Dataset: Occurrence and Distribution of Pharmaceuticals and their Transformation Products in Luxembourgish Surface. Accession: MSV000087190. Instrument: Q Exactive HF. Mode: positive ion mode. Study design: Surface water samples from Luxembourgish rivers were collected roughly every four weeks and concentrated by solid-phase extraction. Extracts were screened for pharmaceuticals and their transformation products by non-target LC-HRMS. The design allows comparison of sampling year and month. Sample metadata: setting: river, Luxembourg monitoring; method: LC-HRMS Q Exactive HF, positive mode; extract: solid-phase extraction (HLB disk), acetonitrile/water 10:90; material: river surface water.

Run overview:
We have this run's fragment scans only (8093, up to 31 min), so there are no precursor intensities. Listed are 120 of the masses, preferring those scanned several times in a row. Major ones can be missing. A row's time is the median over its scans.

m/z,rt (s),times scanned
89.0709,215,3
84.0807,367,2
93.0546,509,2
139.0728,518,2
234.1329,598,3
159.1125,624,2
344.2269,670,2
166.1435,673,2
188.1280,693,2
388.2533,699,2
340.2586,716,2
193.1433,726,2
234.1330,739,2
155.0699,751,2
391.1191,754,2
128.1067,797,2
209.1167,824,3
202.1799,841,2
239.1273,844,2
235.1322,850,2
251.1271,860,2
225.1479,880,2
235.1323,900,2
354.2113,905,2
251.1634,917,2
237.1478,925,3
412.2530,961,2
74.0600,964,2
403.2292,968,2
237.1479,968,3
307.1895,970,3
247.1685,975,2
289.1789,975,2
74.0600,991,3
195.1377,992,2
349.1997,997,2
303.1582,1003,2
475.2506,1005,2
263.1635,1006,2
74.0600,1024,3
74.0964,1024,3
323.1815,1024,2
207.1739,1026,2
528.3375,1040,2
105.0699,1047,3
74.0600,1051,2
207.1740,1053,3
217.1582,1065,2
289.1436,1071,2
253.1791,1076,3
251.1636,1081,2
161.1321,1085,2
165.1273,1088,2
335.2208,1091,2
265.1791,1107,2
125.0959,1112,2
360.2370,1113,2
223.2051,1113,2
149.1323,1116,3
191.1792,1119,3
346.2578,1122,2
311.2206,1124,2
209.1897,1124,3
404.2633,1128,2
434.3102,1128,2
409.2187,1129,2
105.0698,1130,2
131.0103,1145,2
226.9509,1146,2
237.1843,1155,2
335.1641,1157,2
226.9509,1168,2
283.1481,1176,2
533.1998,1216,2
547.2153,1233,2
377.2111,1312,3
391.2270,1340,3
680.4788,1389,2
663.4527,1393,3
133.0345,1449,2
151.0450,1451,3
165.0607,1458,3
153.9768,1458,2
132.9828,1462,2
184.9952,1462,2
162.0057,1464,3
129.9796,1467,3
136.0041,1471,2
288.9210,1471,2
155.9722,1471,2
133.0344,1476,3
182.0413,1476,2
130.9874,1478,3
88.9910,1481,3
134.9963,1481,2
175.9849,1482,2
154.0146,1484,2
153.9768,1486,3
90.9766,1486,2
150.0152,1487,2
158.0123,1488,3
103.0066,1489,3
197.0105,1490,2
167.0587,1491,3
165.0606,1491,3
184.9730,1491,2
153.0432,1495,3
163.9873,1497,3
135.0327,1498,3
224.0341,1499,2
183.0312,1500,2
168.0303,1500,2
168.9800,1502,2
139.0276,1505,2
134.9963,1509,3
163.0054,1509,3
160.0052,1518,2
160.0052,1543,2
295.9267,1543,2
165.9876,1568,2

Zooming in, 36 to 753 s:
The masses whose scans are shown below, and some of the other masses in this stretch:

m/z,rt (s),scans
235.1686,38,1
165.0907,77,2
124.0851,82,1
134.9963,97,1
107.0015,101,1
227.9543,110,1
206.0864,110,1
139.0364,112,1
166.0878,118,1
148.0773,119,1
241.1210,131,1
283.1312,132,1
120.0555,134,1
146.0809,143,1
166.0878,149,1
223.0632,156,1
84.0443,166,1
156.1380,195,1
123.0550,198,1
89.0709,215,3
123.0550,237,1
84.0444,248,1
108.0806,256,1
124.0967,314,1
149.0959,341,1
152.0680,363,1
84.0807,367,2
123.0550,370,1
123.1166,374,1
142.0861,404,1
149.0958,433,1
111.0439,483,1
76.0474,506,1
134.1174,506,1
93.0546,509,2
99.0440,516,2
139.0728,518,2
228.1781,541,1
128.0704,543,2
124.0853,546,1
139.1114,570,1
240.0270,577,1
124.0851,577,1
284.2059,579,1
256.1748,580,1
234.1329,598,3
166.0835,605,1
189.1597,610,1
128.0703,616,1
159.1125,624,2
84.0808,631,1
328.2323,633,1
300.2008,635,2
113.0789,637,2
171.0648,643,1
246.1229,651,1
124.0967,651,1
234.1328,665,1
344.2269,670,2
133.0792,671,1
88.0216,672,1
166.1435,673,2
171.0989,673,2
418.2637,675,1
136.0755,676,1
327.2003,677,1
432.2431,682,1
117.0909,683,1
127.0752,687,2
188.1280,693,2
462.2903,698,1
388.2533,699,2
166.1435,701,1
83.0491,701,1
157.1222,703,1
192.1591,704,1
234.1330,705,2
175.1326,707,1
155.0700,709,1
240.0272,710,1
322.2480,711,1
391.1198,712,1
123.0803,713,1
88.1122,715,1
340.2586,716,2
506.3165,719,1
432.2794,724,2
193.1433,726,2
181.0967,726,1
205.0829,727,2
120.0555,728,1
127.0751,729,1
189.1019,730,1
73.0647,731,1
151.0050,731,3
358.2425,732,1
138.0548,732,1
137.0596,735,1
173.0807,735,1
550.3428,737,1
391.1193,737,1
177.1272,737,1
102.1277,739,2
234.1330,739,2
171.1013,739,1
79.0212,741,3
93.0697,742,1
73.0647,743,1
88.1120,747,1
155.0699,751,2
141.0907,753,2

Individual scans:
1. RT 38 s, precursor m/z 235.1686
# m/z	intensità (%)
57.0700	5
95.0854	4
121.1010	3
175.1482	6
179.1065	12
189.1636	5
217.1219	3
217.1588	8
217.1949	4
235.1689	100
Losses from the precursor: H2O to 217.1588, CH2O2 to 189.1636, C4H8 to 179.1065, C2H4O2 to 175.1482. Fragments with one fitting formula: 121.1010 C9H13+, 95.0854 C7H11+, 57.0700 C4H9+.

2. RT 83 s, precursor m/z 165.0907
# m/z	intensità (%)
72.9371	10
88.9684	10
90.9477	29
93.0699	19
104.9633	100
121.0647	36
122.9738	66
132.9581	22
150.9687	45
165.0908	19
Ion formula probably C10H13O2+. Much of the strong signal is not assigned to this ion.

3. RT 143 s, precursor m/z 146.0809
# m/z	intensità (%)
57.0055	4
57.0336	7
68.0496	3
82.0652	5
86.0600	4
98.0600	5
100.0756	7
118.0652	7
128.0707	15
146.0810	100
C6H12NO3+; most likely C6H11NO3 as [M+H]+. No structure assigned. Confidence 0.81.
Candidates for C6H11NO3 [M+H]+, with the chance of each: OCC12COCN1COC2 0.08; 2-(hydroxymethyl)-5-methyl-3,4-dihydro-2H-pyrrole-3,4-diol, CC1=NC(CO)C(O)C1O 0.04; not listed 0.88
Annotated peaks: 57.0336 C3H5O+ (loss of C3H7NO2); 68.0496 C4H6N+ (loss of C2H6O3); 82.0652 C5H8N+ (loss of CH2O2 + H2O); 86.0600 C4H8NO+ (loss of C2H4O2); 98.0600 C5H8NO+ (loss of CH4O2); 100.0756 C5H10NO+ (loss of CH2O2); 128.0707 C6H10NO2+ (loss of H2O); 146.0810 precursor

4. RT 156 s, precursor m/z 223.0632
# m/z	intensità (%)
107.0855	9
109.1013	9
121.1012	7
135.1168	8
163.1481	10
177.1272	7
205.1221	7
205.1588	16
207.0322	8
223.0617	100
Fragments with one fitting formula: 107.0855 C8H11+.

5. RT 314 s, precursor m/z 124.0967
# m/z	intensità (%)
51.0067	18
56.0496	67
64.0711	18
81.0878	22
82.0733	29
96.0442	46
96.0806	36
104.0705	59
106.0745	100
Unknown.

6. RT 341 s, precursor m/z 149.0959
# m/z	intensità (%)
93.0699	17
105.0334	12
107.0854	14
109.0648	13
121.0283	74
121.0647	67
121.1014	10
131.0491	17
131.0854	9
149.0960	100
The ion is C10H13O+. Confidence 1.00.
Annotated peaks: 93.0699 C7H9+ (loss of C3H4O); 105.0334 C7H5O+ (loss of C3H8); 107.0854 C8H11+ (loss of C2H2O); 109.0648 C7H9O+ (loss of C3H4); 121.0647 C8H9O+ (loss of C2H4); 121.1014 C9H13+ (loss of CO); 131.0854 C10H11+ (loss of H2O); 149.0960 precursor

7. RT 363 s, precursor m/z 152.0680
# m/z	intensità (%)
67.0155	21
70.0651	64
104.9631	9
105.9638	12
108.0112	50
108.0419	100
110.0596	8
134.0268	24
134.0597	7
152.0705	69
Ion formula probably C6H11NNaO2+. Confidence 0.58.
Annotated peaks: 67.0155 C2H4NaO+ (loss of C4H7NO); 70.0651 C4H8N+ (loss of C2H3NaO2); 108.0419 C4H7NNaO+ (loss of C2H4O); 110.0596 C6H8NO+

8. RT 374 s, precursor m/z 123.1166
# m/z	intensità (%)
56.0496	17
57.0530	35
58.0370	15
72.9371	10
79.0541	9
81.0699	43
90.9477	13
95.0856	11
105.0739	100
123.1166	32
The ion is C9H15+. Possibly formed in the source.

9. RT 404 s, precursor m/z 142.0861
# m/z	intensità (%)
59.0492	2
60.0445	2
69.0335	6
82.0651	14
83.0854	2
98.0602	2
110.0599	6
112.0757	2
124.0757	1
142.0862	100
The ion is C7H12NO2+. Confidence 0.99.
Annotated peaks: 59.0492 C3H7O+ (loss of C4H5NO); 60.0445 C2H6NO+ (loss of C5H6O); 69.0335 C4H5O+ (loss of C3H7NO); 82.0651 C5H8N+ (loss of C2H4O2); 83.0854 C6H11+ (loss of CHNO2); 98.0602 C5H8NO+ (loss of C2H4O); 110.0599 C6H8NO+ (loss of CH4O); 112.0757 C6H10NO+ (loss of CH2O); 124.0757 C7H10NO+ (loss of H2O); 142.0862 precursor

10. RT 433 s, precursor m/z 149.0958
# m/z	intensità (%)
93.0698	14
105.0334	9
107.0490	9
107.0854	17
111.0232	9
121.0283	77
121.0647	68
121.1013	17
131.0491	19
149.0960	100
The ion is C10H13O+. Confidence 1.00.
Annotated peaks: 93.0698 C7H9+ (loss of C3H4O); 105.0334 C7H5O+ (loss of C3H8); 107.0490 C7H7O+ (loss of C3H6); 107.0854 C8H11+ (loss of C2H2O); 121.0647 C8H9O+ (loss of C2H4); 121.1013 C9H13+ (loss of CO); 149.0960 precursor

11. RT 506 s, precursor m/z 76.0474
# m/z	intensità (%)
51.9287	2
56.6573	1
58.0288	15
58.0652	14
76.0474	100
The ion is C3H7O2+. The selected precursor is its M+1 isotope peak.

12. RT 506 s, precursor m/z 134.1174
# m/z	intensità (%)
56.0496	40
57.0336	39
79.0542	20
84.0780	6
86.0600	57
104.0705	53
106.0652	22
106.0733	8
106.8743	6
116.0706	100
The ion is C6H16NO2+. Confidence 0.98.
Candidates for C6H16NO2 [M]+, with the chance of each: bis(2-hydroxyethyl)-dimethylazanium, C[N+](C)(CCO)CCO 0.13; not listed 0.87
Annotated peaks: 56.0496 C3H6N+; 57.0336 C3H5O+; 86.0600 C4H8NO+; 104.0705 C4H10NO2+ (loss of C2H6)

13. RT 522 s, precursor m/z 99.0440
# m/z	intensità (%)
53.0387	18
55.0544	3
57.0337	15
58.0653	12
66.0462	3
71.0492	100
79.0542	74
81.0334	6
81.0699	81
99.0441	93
The ion is C5H7O2+.

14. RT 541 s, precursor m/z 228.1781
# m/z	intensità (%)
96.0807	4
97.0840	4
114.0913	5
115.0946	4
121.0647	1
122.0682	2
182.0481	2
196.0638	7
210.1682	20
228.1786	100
Ion formula probably C12H23N2O2+. The selected precursor is its M+1 isotope peak.

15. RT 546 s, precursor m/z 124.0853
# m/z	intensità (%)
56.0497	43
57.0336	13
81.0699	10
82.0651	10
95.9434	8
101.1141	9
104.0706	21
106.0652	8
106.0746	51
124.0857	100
Losses from the precursor: H2O to 106.0746. Fragments with one fitting formula: 82.0651 C5H8N+, 81.0699 C6H9+, 56.0497 C3H6N+.

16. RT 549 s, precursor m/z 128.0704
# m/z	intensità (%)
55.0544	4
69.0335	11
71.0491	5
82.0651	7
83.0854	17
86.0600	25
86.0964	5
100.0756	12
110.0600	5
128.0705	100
C6H10NO2+; most likely C6H9NO2 as [M+H]+. No structure assigned. This scan alone may not settle the call. Confidence 0.80.
Annotated peaks: 55.0544 C4H7+ (loss of C2H3NO2); 69.0335 C4H5O+ (loss of C2H5NO); 71.0491 C4H7O+ (loss of C2H3NO); 82.0651 C5H8N+ (loss of CH2O2); 86.0600 C4H8NO+ (loss of C2H2O); 100.0756 C5H10NO+ (loss of CO); 110.0600 C6H8NO+ (loss of H2O); 128.0705 precursor

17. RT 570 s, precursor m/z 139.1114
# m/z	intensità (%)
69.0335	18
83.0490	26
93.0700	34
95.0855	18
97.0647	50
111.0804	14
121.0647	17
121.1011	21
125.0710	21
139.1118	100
Losses from the precursor: H2O to 121.1011, C3H6 to 97.0647, C2H6O to 93.0700, C4H8 to 83.0490. Fragments with one fitting formula: 121.1011 C9H13+, 111.0804 C7H11O+, 97.0647 C6H9O+, 95.0855 C7H11+, 93.0700 C7H9+, 83.0490 C5H7O+, 69.0335 C4H5O+.

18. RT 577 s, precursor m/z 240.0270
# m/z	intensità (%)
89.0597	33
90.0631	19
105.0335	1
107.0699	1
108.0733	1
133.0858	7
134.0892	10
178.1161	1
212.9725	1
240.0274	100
Fragments with one fitting formula: 89.0597 C4H9O2+. Commonly read as 89.0597 (polyethylene glycol unit), though other structures fit.

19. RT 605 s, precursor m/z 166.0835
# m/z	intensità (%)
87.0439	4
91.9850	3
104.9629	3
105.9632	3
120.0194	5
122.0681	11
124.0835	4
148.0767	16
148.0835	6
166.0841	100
Fragments with one fitting formula: 87.0439 C4H7O2+.

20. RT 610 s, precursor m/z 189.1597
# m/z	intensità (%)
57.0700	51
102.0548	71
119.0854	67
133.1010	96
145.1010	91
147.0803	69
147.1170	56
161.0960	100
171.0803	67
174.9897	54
Ion formula probably C9H21N2O2+.

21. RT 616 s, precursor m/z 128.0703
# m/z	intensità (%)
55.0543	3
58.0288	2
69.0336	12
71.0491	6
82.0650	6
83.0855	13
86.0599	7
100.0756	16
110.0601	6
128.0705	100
C6H10NO2+; most likely C6H9NO2 as [M+H]+. No structure assigned. Confidence 0.85.
Annotated peaks: 55.0543 C4H7+ (loss of C2H3NO2); 58.0288 C2H4NO+ (loss of C4H6O); 69.0336 C4H5O+ (loss of C2H5NO); 71.0491 C4H7O+ (loss of C2H3NO); 82.0650 C5H8N+ (loss of CH2O2); 86.0599 C4H8NO+ (loss of C2H2O); 100.0756 C5H10NO+ (loss of CO); 110.0601 C6H8NO+ (loss of H2O); 128.0705 precursor

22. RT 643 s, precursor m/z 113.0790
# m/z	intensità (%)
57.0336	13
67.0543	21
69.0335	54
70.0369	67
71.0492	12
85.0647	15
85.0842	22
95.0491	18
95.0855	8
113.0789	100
C6H10NO+; most likely C6H11NO2 as [M+H-H2O]+. No structure assigned. Confidence 0.76. Likely class: Pyrrolidines. The selected precursor is its M+1 isotope peak.

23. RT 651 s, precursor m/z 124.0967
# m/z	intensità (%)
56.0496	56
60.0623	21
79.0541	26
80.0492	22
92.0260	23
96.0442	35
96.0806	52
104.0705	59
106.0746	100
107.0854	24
Ion formula probably C4H14NO3+. Another ion of the same compound would help confirm this.

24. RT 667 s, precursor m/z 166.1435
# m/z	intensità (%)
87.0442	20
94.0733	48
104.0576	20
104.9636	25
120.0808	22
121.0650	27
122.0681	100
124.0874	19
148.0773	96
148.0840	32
No confident match or formula.

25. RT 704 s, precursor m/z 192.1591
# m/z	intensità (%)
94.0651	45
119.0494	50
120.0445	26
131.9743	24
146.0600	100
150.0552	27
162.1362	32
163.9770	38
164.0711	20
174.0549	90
Ion formula probably C9H22NO3+. This scan alone may not settle the call.

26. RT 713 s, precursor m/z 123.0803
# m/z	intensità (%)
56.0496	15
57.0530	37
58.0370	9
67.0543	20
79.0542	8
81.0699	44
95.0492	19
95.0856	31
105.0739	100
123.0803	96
Losses from the precursor: CO to 95.0856, C2H4 to 95.0492, C2H2O to 81.0699. Fragments with one fitting formula: 95.0856 C7H11+, 95.0492 C6H7O+, 81.0699 C6H9+, 79.0542 C6H7+, 67.0543 C5H7+, 56.0496 C3H6N+.

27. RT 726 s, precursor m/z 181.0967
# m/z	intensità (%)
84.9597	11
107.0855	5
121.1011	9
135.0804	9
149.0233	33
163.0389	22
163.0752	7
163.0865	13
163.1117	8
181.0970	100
Ion formula probably C9H13N2O2+.

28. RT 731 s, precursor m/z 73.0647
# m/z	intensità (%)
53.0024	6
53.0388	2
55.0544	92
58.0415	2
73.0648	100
C4H9O+; most likely C4H8O as [M+H]+. No structure assigned. Confidence 0.94.
Candidates for C4H8O [M+H]+, with the chance of each: Tetrahydrofuran, C1CCOC1 0.18; Butanone, CCC(C)=O 0.08; 2-methylpropanal, CC(C)C=O 0.06; Cyclobutanol, OC1CCC1 0.03; not listed 0.65
Annotated peaks: 55.0544 C4H7+ (loss of H2O); 73.0648 precursor

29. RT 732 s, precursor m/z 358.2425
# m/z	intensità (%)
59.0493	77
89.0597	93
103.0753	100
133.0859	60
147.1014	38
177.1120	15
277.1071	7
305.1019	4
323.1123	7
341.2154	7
[M+NH4]+ of C15H32O8, probably COCCOCCOCCOCCOCCOCCOCCO. Confidence 0.79. Likely class: Organooxygen compounds.
Candidates for C15H32O8 [M+NH4]+, with the chance of each: COCCOCCOCCOCCOCCOCCOCCO 0.79; not listed 0.21
Annotated peaks: 59.0493 C3H7O+; 89.0597 C4H9O2+; 103.0753 C5H11O2+ from *CCOCCOC; 133.0859 C6H13O3+; 147.1014 C7H15O3+ from *CCOCCOCCOC; 177.1120 C8H17O4+

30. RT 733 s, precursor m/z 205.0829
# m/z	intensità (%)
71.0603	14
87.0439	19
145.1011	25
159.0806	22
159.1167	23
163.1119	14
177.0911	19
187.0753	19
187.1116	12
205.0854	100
Fragments with one fitting formula: 87.0439 C4H7O2+, 71.0603 C3H7N2+.

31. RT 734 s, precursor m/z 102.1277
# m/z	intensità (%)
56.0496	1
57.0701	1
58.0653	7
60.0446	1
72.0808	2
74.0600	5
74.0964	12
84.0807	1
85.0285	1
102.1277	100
[M+H]+ of C6H15N, probably Triethylamine, CCN(CC)CC. Confidence 0.75. Likely class: Organonitrogen compounds.
Candidates for C6H15N [M+H]+, with the chance of each: Triethylamine, CCN(CC)CC 0.75; not listed 0.25
Annotated peaks: 57.0701 C4H9+ (loss of C2H7N); 58.0653 C3H8N+ (loss of C3H8); 72.0808 C4H10N+ (loss of C2H6); 74.0964 C4H12N+ (loss of C2H4); 102.1277 precursor

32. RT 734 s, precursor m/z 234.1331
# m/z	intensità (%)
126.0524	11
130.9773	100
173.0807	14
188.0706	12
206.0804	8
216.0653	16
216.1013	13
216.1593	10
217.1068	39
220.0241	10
Ion formula probably C10H20NO5+. Another ion of the same compound would help confirm this.

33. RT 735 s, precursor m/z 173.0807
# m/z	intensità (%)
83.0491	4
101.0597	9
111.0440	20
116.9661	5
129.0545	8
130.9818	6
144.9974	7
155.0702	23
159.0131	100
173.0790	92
Losses from the precursor: H2O to 155.0702. Fragments with one fitting formula: 155.0702 C8H11O3+, 129.0545 C6H9O3+, 111.0440 C6H7O2+, 101.0597 C5H9O2+.

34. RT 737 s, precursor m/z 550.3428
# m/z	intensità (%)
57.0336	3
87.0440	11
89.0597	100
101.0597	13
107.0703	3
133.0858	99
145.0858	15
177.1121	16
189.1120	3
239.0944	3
[M+NH4]+ of C23H48O13; a weak lead is OCCOCCOCCOCC(COCCOCCO)(COCCOCCO)COCCOCCO or something close to it. Confidence 0.52.
Annotated peaks: 87.0440 C4H7O2+; 89.0597 C4H9O2+; 101.0597 C5H9O2+; 133.0858 C6H13O3+; 145.0858 C7H13O3+; 177.1121 C8H17O4+

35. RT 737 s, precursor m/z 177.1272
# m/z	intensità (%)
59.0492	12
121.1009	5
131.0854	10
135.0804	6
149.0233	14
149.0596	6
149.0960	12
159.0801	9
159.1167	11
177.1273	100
The ion is C12H17O+. Confidence 1.00.
Annotated peaks: 59.0492 C3H7O+; 121.1009 C9H13+ (loss of C3H4O); 131.0854 C10H11+ (loss of C2H6O); 135.0804 C9H11O+ (loss of C3H6); 149.0960 C10H13O+ (loss of C2H4); 159.1167 C12H15+ (loss of H2O); 177.1273 precursor

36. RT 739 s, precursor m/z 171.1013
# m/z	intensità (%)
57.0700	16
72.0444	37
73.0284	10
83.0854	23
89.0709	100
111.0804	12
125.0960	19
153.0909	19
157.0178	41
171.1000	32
C9H15O3+; most likely C9H14O3 as [M+H]+. No structure assigned.

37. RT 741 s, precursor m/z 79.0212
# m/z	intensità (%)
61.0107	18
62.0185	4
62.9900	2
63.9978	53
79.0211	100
[M+H]+ of C2H6OS: Dimethyl sulfoxide, C[S+](C)[O-]. Confidence 0.90.
Candidates for C2H6OS [M+H]+, with the chance of each: Dimethyl sulfoxide, C[S+](C)[O-] 0.90; not listed 0.10
Annotated peaks: 61.0107 C2H5S+ (loss of H2O); 79.0211 precursor

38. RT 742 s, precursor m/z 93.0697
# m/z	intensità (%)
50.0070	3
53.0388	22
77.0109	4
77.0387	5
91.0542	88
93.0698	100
The ion is C7H9+.

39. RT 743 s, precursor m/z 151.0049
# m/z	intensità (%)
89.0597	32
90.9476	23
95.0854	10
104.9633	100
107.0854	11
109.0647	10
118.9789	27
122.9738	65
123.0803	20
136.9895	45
Reads as inorganic or metal-containing ion. Confidence 0.80.

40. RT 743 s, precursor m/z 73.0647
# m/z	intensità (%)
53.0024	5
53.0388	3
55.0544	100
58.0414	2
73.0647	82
C4H9O+; most likely C4H8O as [M+H]+. No structure assigned. Confidence 0.95. Likely class: Organooxygen compounds.
Candidates for C4H8O [M+H]+, with the chance of each: Butanone, CCC(C)=O 0.47; 2-methylpropanal, CC(C)C=O 0.11; not listed 0.42
Annotated peaks: 55.0544 C4H7+ (loss of H2O); 73.0647 precursor

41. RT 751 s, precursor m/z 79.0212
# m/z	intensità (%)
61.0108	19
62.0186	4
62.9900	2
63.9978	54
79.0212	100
[M+H]+ of C2H6OS: Dimethyl sulfoxide, C[S+](C)[O-]. Confidence 0.90.
Candidates for C2H6OS [M+H]+, with the chance of each: Dimethyl sulfoxide, C[S+](C)[O-] 0.90; not listed 0.10
Annotated peaks: 61.0108 C2H5S+ (loss of H2O); 79.0212 precursor

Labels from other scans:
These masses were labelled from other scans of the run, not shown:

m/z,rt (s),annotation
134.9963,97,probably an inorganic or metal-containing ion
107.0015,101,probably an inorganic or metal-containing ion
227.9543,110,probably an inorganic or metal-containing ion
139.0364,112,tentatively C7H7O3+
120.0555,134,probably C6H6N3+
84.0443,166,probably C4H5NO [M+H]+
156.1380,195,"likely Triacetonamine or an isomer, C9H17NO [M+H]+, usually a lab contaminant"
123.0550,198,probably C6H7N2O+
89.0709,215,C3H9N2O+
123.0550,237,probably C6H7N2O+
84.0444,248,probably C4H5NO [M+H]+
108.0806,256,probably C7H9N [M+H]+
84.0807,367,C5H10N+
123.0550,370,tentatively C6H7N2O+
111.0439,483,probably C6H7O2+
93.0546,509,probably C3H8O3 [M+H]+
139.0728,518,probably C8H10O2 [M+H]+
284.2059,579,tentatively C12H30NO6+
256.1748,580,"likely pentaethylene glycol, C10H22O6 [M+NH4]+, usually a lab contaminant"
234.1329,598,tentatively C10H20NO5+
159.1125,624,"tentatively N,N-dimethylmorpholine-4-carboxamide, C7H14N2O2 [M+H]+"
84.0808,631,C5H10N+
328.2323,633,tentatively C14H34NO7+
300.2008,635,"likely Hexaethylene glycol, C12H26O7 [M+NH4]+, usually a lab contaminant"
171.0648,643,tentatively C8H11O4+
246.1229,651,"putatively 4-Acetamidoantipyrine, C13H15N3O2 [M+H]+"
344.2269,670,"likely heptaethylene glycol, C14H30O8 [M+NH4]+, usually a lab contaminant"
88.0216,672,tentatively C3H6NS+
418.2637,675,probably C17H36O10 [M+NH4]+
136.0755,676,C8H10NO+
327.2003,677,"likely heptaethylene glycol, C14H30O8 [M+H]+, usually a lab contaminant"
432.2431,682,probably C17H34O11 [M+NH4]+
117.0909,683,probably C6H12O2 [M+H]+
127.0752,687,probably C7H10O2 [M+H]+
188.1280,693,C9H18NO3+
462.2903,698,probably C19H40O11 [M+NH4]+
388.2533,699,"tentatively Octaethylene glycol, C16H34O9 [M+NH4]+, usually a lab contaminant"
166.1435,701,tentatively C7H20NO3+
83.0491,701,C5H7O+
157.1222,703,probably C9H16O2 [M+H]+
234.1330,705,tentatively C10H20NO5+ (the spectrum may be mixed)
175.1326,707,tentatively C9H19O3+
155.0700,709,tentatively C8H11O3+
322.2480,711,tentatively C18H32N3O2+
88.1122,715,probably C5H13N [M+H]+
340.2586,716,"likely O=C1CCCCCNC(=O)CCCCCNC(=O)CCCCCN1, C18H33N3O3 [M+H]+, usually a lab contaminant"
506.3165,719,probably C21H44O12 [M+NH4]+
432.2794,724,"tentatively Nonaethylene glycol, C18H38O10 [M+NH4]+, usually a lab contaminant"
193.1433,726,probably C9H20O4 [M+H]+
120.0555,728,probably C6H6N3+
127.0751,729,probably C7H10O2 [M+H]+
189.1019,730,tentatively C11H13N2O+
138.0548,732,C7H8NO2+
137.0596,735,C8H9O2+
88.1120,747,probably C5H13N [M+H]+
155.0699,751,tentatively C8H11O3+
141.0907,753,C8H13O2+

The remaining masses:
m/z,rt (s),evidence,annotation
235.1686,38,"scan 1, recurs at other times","no label (perhaps background, or a peak's tail)"
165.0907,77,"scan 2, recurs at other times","tentatively C10H13O2+ (the spectrum may be mixed) (perhaps background, or a peak's tail)"
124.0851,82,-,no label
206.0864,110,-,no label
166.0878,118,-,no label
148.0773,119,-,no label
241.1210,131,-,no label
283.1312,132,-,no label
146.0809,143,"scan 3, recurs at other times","probably C6H11NO3 [M+H]+ (perhaps background, or a peak's tail)"
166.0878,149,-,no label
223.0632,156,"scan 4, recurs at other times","no label (perhaps background, or a peak's tail)"
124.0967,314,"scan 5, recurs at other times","no label (perhaps background, or a peak's tail)"
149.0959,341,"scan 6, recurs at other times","C10H13O+ (perhaps background, or a peak's tail)"
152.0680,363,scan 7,tentatively C6H11NNaO2+
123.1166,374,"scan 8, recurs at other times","probably C9H15+ (perhaps background, or a peak's tail)"
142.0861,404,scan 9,C7H12NO2+
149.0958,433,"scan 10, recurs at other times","C10H13O+ (perhaps background, or a peak's tail)"
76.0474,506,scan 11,perhaps an isotope peak of C3H7O2+
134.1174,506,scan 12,C6H16NO2+
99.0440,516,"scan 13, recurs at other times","probably C5H7O2+ (perhaps background, or a peak's tail)"
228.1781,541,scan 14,perhaps an isotope peak of C12H23N2O2+
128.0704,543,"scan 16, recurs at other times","probably C6H9NO2 [M+H]+ (perhaps background, or a peak's tail)"
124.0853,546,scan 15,no label
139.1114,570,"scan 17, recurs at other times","no label (perhaps background, or a peak's tail)"
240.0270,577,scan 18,no label
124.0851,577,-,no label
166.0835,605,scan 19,no label
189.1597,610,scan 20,tentatively C9H21N2O2+
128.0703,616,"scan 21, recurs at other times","probably C6H9NO2 [M+H]+ (perhaps background, or a peak's tail)"
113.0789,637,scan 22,perhaps an isotope peak of C6H10NO+
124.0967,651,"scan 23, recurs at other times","tentatively C4H14NO3+ (perhaps background, or a peak's tail)"
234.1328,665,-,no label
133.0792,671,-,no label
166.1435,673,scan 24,no label
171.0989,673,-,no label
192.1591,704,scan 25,tentatively C9H22NO3+
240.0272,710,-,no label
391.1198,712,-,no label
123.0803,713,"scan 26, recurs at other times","no label (perhaps background, or a peak's tail)"
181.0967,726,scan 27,tentatively C9H13N2O2+
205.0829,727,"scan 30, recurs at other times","no label (perhaps background, or a peak's tail)"
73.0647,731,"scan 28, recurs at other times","probably C4H8O [M+H]+ (perhaps background, or a peak's tail)"
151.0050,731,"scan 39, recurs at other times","probably an inorganic or metal-containing ion (perhaps background, or a peak's tail)"
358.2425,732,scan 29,"likely COCCOCCOCCOCCOCCOCCOCCO, C15H32O8 [M+NH4]+, usually a lab contaminant"
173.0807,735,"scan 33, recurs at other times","no label (perhaps background, or a peak's tail)"
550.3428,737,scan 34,"tentatively OCCOCCOCCOCC(COCCOCCO)(COCCOCCO)COCCOCCO or an isomer, C23H48O13 [M+NH4]+, usually a lab contaminant"
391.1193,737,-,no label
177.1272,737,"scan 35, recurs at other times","C12H17O+ (perhaps background, or a peak's tail)"
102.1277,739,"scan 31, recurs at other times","likely Triethylamine, C6H15N [M+H]+, usually a lab contaminant (perhaps background, or a peak's tail)"
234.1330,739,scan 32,tentatively C10H20NO5+
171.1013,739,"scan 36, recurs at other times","probably C9H14O3 [M+H]+ (perhaps background, or a peak's tail)"
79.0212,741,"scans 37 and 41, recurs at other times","Dimethyl sulfoxide, C2H6OS [M+H]+, usually a lab contaminant (perhaps background, or a peak's tail)"
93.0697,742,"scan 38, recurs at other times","probably C7H9+ (perhaps background, or a peak's tail)"
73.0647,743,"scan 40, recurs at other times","probably C4H8O [M+H]+ (perhaps background, or a peak's tail)"